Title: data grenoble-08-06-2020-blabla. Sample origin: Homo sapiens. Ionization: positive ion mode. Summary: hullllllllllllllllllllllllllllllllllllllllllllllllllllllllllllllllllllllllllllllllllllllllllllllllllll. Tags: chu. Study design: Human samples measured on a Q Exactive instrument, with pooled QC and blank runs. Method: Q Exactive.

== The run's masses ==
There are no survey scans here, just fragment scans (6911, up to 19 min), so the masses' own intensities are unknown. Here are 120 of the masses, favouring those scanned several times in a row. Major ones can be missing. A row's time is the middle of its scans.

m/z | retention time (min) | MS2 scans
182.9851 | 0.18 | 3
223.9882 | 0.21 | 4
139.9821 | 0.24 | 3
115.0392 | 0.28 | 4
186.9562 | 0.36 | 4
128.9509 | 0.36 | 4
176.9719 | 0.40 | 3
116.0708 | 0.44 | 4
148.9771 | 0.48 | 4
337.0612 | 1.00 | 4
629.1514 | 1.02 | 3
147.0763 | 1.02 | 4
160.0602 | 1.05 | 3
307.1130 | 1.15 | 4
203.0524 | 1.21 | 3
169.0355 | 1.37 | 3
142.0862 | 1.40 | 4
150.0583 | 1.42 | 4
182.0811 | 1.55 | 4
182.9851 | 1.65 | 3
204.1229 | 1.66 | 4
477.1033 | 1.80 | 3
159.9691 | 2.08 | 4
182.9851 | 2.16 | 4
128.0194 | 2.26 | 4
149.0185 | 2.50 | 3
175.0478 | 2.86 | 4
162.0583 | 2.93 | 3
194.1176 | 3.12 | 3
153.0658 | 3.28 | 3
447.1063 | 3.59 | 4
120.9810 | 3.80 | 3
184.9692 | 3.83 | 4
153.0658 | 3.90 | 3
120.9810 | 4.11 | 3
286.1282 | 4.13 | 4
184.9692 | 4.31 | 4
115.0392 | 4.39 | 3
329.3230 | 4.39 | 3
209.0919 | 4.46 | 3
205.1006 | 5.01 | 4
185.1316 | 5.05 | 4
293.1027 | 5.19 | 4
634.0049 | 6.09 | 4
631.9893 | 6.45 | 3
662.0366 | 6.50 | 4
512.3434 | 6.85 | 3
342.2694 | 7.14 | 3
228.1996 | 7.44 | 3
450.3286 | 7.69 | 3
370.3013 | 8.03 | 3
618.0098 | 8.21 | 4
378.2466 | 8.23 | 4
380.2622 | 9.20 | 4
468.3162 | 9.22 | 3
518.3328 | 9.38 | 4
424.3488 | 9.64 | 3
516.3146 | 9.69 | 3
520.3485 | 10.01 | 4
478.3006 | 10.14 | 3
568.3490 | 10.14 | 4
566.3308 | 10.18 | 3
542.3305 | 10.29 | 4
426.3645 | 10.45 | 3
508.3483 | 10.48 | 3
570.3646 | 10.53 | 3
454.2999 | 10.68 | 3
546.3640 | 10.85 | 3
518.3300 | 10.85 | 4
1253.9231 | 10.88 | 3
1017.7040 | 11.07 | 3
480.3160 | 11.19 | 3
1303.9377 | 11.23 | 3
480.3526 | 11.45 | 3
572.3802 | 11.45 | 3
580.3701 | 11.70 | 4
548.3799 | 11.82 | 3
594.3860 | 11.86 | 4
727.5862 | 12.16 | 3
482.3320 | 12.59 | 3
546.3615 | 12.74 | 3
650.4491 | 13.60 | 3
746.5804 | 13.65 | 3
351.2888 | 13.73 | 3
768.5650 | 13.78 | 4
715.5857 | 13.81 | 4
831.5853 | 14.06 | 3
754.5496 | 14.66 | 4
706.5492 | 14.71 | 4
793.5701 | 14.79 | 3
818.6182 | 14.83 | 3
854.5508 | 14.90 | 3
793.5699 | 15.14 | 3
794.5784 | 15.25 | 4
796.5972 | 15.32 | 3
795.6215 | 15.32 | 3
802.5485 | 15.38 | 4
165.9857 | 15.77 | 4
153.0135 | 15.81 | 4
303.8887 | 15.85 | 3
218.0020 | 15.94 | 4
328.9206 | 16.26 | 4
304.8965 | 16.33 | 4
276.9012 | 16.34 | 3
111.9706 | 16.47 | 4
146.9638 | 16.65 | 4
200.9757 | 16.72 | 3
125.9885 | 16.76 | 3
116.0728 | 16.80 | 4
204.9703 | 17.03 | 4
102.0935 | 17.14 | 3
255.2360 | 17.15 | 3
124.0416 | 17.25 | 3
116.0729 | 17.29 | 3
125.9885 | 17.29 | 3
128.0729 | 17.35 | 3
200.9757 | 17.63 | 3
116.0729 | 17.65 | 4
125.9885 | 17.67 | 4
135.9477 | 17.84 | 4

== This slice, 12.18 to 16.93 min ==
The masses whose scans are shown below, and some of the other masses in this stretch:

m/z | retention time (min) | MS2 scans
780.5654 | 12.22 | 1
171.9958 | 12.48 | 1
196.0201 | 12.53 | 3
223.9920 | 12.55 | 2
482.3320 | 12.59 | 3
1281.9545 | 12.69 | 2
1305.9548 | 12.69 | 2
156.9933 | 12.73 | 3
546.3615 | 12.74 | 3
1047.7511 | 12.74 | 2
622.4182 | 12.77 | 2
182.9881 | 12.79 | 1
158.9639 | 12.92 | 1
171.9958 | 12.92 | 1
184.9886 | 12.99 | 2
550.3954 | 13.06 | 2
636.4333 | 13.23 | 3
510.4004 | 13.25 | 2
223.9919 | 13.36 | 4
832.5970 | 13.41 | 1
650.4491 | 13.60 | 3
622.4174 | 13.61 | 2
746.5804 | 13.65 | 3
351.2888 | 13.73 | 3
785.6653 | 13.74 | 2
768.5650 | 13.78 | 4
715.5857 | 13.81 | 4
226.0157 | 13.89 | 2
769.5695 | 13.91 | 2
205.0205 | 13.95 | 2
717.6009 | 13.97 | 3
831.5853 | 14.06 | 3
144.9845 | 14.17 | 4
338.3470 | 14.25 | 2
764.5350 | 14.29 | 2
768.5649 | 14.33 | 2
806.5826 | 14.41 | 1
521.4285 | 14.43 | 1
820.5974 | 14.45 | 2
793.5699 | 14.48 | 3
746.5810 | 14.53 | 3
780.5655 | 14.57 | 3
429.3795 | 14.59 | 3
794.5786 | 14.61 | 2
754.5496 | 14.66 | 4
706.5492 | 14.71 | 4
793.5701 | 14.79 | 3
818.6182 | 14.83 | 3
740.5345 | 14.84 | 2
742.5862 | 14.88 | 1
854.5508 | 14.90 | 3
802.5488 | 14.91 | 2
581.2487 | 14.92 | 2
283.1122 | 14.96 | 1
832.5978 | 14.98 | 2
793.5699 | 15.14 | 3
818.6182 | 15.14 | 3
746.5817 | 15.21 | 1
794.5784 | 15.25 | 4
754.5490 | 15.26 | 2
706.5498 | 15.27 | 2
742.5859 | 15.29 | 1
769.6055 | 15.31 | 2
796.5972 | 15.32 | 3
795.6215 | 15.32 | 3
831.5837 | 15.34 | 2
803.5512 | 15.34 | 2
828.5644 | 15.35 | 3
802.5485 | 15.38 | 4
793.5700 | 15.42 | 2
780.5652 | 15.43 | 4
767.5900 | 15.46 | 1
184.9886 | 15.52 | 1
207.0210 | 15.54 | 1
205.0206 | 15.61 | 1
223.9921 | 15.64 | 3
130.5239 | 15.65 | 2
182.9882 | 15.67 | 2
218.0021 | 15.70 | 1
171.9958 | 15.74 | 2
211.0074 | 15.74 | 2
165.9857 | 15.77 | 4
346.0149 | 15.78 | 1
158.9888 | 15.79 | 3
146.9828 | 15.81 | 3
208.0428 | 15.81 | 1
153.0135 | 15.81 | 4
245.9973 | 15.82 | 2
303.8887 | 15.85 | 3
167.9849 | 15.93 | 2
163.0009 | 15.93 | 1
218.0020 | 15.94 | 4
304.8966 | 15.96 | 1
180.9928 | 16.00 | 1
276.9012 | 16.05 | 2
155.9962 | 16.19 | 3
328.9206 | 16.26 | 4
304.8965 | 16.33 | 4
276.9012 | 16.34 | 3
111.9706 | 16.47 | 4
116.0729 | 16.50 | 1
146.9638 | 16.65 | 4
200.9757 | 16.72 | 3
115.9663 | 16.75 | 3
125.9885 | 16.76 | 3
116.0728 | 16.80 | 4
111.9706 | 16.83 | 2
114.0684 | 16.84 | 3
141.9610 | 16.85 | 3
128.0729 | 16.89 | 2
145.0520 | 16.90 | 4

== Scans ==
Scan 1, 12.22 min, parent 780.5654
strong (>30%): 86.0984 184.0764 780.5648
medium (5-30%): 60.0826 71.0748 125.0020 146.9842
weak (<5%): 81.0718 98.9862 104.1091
Best ion formula, uncertain: C43H84KNO6P+. Another ion of the same compound would help confirm this. Estimated probability 0.75.
Fragment ions:
m/z 780.5648 C43H84KNO6P+ (precursor)
m/z 184.0764 C12H10NO+

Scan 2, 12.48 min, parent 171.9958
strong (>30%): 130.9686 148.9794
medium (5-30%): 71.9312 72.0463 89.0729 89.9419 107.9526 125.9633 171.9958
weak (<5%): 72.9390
Likely inorganic or metal-containing ion. Estimated probability 0.80.

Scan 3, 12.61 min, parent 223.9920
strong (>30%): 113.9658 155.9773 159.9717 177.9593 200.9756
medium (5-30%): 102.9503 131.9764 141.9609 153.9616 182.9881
Likely inorganic or metal-containing ion. Estimated probability 0.80.

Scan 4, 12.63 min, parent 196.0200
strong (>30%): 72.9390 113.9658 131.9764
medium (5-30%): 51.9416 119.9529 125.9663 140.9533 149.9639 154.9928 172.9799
Likely inorganic or metal-containing ion. Estimated probability 0.80.

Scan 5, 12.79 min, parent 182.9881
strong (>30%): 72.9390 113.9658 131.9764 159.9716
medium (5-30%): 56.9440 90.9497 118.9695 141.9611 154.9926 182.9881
Likely inorganic or metal-containing ion. Estimated probability 0.80.

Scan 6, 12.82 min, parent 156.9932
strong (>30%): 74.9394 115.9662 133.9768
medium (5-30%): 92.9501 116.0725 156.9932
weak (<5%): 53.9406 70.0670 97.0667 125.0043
Likely inorganic or metal-containing ion. Estimated probability 0.80.

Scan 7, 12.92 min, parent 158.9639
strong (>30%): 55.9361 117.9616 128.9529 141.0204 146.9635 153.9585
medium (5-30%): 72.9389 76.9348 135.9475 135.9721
Likely salt cluster ion. Estimated probability 0.80.

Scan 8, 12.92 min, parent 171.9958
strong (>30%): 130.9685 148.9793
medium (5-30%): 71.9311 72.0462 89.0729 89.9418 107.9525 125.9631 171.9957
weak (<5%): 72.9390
Likely inorganic or metal-containing ion. Estimated probability 0.80.

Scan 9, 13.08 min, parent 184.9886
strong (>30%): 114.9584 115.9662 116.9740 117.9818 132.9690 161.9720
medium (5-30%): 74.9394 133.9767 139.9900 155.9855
Likely inorganic or metal-containing ion. Estimated probability 0.80.

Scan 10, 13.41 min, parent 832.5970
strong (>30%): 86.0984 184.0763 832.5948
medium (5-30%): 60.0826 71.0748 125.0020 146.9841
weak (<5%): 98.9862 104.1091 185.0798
Best ion formula, uncertain: C47H88KNO6P+. Another ion of the same compound would help confirm this. Estimated probability 0.70.
Fragment ions:
m/z 832.5948 C47H88KNO6P+ (precursor)
m/z 184.0763 C12H10NO+

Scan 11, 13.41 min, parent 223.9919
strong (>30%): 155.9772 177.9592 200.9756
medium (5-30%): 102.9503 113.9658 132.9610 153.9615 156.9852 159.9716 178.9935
Likely inorganic or metal-containing ion. Estimated probability 0.80.

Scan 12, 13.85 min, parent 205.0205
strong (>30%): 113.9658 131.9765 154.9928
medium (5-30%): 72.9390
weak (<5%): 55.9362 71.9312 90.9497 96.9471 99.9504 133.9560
Likely inorganic or metal-containing ion. Estimated probability 0.80.

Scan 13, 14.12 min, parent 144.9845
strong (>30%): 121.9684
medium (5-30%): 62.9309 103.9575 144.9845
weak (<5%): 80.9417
Likely inorganic or metal-containing ion. Estimated probability 0.80.

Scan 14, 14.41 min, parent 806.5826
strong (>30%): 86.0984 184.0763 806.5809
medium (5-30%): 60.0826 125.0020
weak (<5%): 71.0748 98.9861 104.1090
Best ion formula, uncertain: C45H86KNO6P+. Another ion of the same compound would help confirm this. Estimated probability 0.63.
Fragment ions:
m/z 806.5809 C45H86KNO6P+ (precursor)
m/z 184.0763 C12H10NO+

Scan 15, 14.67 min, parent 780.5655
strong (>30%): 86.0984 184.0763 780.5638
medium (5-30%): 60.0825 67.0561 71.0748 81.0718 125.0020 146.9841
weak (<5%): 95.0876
Best ion formula, uncertain: C43H84KNO6P+. Another ion of the same compound would help confirm this. Estimated probability 0.76.
Fragment ions:
m/z 780.5638 C43H84KNO6P+ (precursor)
m/z 184.0763 C12H10NO+

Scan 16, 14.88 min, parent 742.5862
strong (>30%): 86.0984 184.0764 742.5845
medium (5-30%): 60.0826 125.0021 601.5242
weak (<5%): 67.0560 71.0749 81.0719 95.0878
Best ion formula, uncertain: C41H81N3O6P+. Another ion of the same compound would help confirm this. Estimated probability 0.77.
Fragment ions:
m/z 742.5845 C41H81N3O6P+ (precursor)
m/z 184.0764 C12H10NO+

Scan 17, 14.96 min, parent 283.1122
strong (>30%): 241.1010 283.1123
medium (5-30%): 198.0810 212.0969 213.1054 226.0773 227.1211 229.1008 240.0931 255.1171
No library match. Formula candidates: C21H15O+, score 0.17. Losses from the precursor: CO to 255.1171.

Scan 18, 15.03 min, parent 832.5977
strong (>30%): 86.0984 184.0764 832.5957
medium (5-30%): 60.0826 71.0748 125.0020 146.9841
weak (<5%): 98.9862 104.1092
Best ion formula, uncertain: C47H88KNO6P+. Another ion of the same compound would help confirm this. Estimated probability 0.80.
Fragment ions:
m/z 832.5957 C47H88KNO6P+ (precursor)
m/z 184.0764 C12H10NO+

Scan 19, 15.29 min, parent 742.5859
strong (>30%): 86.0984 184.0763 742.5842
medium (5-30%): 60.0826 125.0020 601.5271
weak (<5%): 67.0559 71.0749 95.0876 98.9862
Best ion formula, uncertain: C41H81N3O6P+. Another ion of the same compound would help confirm this. Estimated probability 0.88.
Fragment ions:
m/z 742.5842 C41H81N3O6P+ (precursor)
m/z 184.0763 C12H10NO+

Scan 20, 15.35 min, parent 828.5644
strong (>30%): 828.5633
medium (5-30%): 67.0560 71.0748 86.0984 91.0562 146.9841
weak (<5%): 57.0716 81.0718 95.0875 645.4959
Best ion formula, uncertain: C45H85KNNaO6P+. Another ion of the same compound would help confirm this.

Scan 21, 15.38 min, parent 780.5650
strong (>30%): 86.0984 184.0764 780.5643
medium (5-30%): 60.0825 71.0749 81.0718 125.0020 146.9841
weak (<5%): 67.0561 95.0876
Best ion formula, uncertain: C43H84KNO6P+. Another ion of the same compound would help confirm this. Estimated probability 0.52.
Fragment ions:
m/z 780.5643 C43H84KNO6P+ (precursor)
m/z 184.0764 C12H10NO+

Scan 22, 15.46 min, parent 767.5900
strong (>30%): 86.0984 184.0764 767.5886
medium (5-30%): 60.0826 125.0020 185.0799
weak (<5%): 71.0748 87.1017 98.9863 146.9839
Best ion formula, uncertain: C40H84N2O9P+. Estimated probability 0.76.
Fragment ions:
m/z 767.5886 C40H84N2O9P+ (precursor)
m/z 184.0764 C12H10NO+

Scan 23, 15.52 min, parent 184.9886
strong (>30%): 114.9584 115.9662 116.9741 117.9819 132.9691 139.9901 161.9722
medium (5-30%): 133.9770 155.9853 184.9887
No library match. No confident formula.

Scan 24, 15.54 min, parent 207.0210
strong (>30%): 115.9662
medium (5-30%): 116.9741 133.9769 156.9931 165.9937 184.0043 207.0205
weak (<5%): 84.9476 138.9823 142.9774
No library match. Formula candidates: C11H8ClO2+, score 0.11.

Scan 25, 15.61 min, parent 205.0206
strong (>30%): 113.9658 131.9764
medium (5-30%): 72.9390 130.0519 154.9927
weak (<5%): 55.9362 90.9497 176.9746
Likely inorganic or metal-containing ion. Estimated probability 0.80.

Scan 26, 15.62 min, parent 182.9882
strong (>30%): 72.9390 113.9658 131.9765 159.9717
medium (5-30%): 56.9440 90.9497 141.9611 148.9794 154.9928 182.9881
Likely inorganic or metal-containing ion. Estimated probability 0.80.

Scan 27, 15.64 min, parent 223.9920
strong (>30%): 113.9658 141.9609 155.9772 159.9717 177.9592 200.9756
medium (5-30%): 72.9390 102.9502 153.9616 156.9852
Likely inorganic or metal-containing ion. Estimated probability 0.80.

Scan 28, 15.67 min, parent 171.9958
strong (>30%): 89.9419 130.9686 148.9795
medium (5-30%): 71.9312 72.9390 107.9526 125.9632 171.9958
Likely inorganic or metal-containing ion. Estimated probability 0.80.

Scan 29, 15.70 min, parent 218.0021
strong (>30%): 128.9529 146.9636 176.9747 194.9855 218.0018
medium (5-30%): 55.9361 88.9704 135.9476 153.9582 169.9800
Likely inorganic or metal-containing ion. Estimated probability 0.80.

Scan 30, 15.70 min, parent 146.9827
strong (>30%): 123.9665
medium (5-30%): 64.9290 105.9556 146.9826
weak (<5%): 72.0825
Likely inorganic or metal-containing ion. Estimated probability 0.80.

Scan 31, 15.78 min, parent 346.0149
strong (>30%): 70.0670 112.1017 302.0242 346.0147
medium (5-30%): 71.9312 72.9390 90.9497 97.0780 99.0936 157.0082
Probably not a sample metabolite as such: calcium adduct ion, CaC15H13NO4Cl+. Estimated probability 0.61.

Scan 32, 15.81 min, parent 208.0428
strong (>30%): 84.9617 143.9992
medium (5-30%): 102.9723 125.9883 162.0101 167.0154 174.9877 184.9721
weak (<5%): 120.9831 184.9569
Likely inorganic or metal-containing ion. Estimated probability 0.80.

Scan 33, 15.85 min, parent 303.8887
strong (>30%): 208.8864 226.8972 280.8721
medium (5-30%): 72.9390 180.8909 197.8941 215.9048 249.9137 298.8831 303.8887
Likely inorganic or metal-containing ion. Estimated probability 0.80.

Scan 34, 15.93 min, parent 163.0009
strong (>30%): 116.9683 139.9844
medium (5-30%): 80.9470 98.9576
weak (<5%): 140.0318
Likely inorganic or metal-containing ion. Estimated probability 0.80.

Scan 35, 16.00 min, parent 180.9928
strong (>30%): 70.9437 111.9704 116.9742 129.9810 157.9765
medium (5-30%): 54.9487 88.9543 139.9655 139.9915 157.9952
Likely inorganic or metal-containing ion. Estimated probability 0.80.

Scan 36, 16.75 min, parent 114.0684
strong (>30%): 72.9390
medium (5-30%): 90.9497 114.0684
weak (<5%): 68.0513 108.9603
Likely inorganic or metal-containing ion. Estimated probability 0.80.

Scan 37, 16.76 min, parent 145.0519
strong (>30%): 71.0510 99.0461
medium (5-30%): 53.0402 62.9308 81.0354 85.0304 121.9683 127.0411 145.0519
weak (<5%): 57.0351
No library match. No confident formula. Losses from the precursor: H2O to 127.0411, CH2O2 to 99.0461, CH2O2 + H2O to 81.0354, C2H2O3 to 71.0510.

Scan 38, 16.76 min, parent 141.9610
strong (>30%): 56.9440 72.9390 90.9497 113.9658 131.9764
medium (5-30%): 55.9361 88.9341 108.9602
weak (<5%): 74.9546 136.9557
Likely inorganic or metal-containing ion. Estimated probability 0.80.

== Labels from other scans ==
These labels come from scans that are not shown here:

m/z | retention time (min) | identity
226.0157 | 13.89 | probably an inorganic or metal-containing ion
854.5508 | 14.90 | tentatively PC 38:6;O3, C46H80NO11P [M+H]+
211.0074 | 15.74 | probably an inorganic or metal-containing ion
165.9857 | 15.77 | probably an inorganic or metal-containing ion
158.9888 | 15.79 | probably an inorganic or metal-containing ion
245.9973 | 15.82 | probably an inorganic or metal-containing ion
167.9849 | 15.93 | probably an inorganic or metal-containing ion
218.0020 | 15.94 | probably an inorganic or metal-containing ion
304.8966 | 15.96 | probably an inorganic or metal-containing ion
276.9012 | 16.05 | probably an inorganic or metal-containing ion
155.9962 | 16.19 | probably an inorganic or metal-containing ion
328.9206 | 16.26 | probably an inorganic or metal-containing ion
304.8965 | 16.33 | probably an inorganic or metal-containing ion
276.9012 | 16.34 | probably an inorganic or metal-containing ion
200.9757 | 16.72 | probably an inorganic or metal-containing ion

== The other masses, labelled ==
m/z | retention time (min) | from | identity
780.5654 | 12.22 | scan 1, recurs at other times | tentatively C43H84KNO6P+ (perhaps background, or a peak's tail)
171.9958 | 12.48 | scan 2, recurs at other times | probably an inorganic or metal-containing ion (perhaps background, or a peak's tail)
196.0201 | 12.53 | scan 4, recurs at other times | probably an inorganic or metal-containing ion (perhaps background, or a peak's tail)
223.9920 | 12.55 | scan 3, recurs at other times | probably an inorganic or metal-containing ion (perhaps background, or a peak's tail)
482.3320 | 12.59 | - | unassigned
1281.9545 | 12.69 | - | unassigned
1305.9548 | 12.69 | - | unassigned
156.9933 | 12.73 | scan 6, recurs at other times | probably an inorganic or metal-containing ion (perhaps background, or a peak's tail)
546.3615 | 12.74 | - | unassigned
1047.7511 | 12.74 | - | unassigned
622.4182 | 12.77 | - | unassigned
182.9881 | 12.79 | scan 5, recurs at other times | probably an inorganic or metal-containing ion (perhaps background, or a peak's tail)
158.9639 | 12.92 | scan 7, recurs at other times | probably a salt cluster ion (perhaps background, or a peak's tail)
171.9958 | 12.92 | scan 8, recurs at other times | probably an inorganic or metal-containing ion (perhaps background, or a peak's tail)
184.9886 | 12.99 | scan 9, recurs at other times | probably an inorganic or metal-containing ion (perhaps background, or a peak's tail)
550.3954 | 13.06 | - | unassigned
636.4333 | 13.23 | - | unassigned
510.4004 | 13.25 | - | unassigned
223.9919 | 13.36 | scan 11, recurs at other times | probably an inorganic or metal-containing ion (perhaps background, or a peak's tail)
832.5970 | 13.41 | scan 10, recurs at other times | tentatively C47H88KNO6P+ (perhaps background, or a peak's tail)
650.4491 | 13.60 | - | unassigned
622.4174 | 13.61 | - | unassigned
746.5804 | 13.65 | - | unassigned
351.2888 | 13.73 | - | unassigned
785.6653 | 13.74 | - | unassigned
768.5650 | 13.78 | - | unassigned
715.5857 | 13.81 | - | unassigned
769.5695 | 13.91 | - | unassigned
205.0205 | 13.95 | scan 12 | probably an inorganic or metal-containing ion
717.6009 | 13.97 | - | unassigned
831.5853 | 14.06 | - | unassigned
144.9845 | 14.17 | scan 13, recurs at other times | probably an inorganic or metal-containing ion (perhaps background, or a peak's tail)
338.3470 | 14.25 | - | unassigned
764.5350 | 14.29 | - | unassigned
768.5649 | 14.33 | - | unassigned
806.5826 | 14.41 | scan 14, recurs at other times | tentatively C45H86KNO6P+ (perhaps background, or a peak's tail)
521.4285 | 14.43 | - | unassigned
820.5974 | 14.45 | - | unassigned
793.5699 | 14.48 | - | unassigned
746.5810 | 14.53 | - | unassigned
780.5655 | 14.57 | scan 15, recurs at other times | tentatively C43H84KNO6P+ (perhaps background, or a peak's tail)
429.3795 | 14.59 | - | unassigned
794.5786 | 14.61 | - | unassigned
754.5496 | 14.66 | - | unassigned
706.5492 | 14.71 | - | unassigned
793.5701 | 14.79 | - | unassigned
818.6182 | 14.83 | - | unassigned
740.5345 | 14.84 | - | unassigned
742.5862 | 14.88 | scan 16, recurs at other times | tentatively C41H81N3O6P+ (perhaps background, or a peak's tail)
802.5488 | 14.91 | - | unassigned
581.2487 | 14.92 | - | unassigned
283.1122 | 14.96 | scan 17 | unassigned
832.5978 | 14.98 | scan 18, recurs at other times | tentatively C47H88KNO6P+ (perhaps background, or a peak's tail)
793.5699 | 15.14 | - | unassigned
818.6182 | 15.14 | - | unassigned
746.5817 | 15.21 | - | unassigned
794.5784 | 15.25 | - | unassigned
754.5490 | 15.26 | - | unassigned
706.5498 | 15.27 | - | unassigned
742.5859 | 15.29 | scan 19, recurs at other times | tentatively C41H81N3O6P+ (perhaps background, or a peak's tail)
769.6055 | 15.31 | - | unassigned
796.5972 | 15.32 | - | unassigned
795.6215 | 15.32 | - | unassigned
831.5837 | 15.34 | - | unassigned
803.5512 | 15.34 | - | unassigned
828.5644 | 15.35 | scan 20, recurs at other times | tentatively C45H85KNNaO6P+ (perhaps background, or a peak's tail)
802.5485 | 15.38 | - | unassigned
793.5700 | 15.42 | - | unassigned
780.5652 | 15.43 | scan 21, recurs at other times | tentatively C43H84KNO6P+ (perhaps background, or a peak's tail)
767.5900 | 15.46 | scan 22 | tentatively C40H84N2O9P+
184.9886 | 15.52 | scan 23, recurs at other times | unassigned (perhaps background, or a peak's tail)
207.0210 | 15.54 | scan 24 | unassigned
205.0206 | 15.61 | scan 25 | probably an inorganic or metal-containing ion
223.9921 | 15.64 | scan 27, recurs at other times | probably an inorganic or metal-containing ion (perhaps background, or a peak's tail)
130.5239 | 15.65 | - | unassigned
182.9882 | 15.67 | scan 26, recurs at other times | probably an inorganic or metal-containing ion (perhaps background, or a peak's tail)
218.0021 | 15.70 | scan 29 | probably an inorganic or metal-containing ion
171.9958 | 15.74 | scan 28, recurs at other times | probably an inorganic or metal-containing ion (perhaps background, or a peak's tail)
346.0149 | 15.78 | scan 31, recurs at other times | probably a calcium adduct ion (perhaps background, or a peak's tail)
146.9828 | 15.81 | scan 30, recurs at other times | probably an inorganic or metal-containing ion (perhaps background, or a peak's tail)
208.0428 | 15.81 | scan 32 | probably an inorganic or metal-containing ion
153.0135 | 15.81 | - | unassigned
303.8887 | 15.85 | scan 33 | probably an inorganic or metal-containing ion
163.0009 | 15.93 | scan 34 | probably an inorganic or metal-containing ion
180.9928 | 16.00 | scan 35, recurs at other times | probably an inorganic or metal-containing ion (perhaps background, or a peak's tail)
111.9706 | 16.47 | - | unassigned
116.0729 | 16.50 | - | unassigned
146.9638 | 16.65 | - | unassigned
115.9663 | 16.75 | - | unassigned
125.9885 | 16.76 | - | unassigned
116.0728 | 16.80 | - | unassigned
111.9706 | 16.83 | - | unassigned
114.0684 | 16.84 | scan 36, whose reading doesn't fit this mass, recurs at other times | unassigned (perhaps background, or a peak's tail)
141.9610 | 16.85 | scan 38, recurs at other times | probably an inorganic or metal-containing ion (perhaps background, or a peak's tail)
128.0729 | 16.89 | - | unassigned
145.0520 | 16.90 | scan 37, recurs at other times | unassigned (perhaps background, or a peak's tail)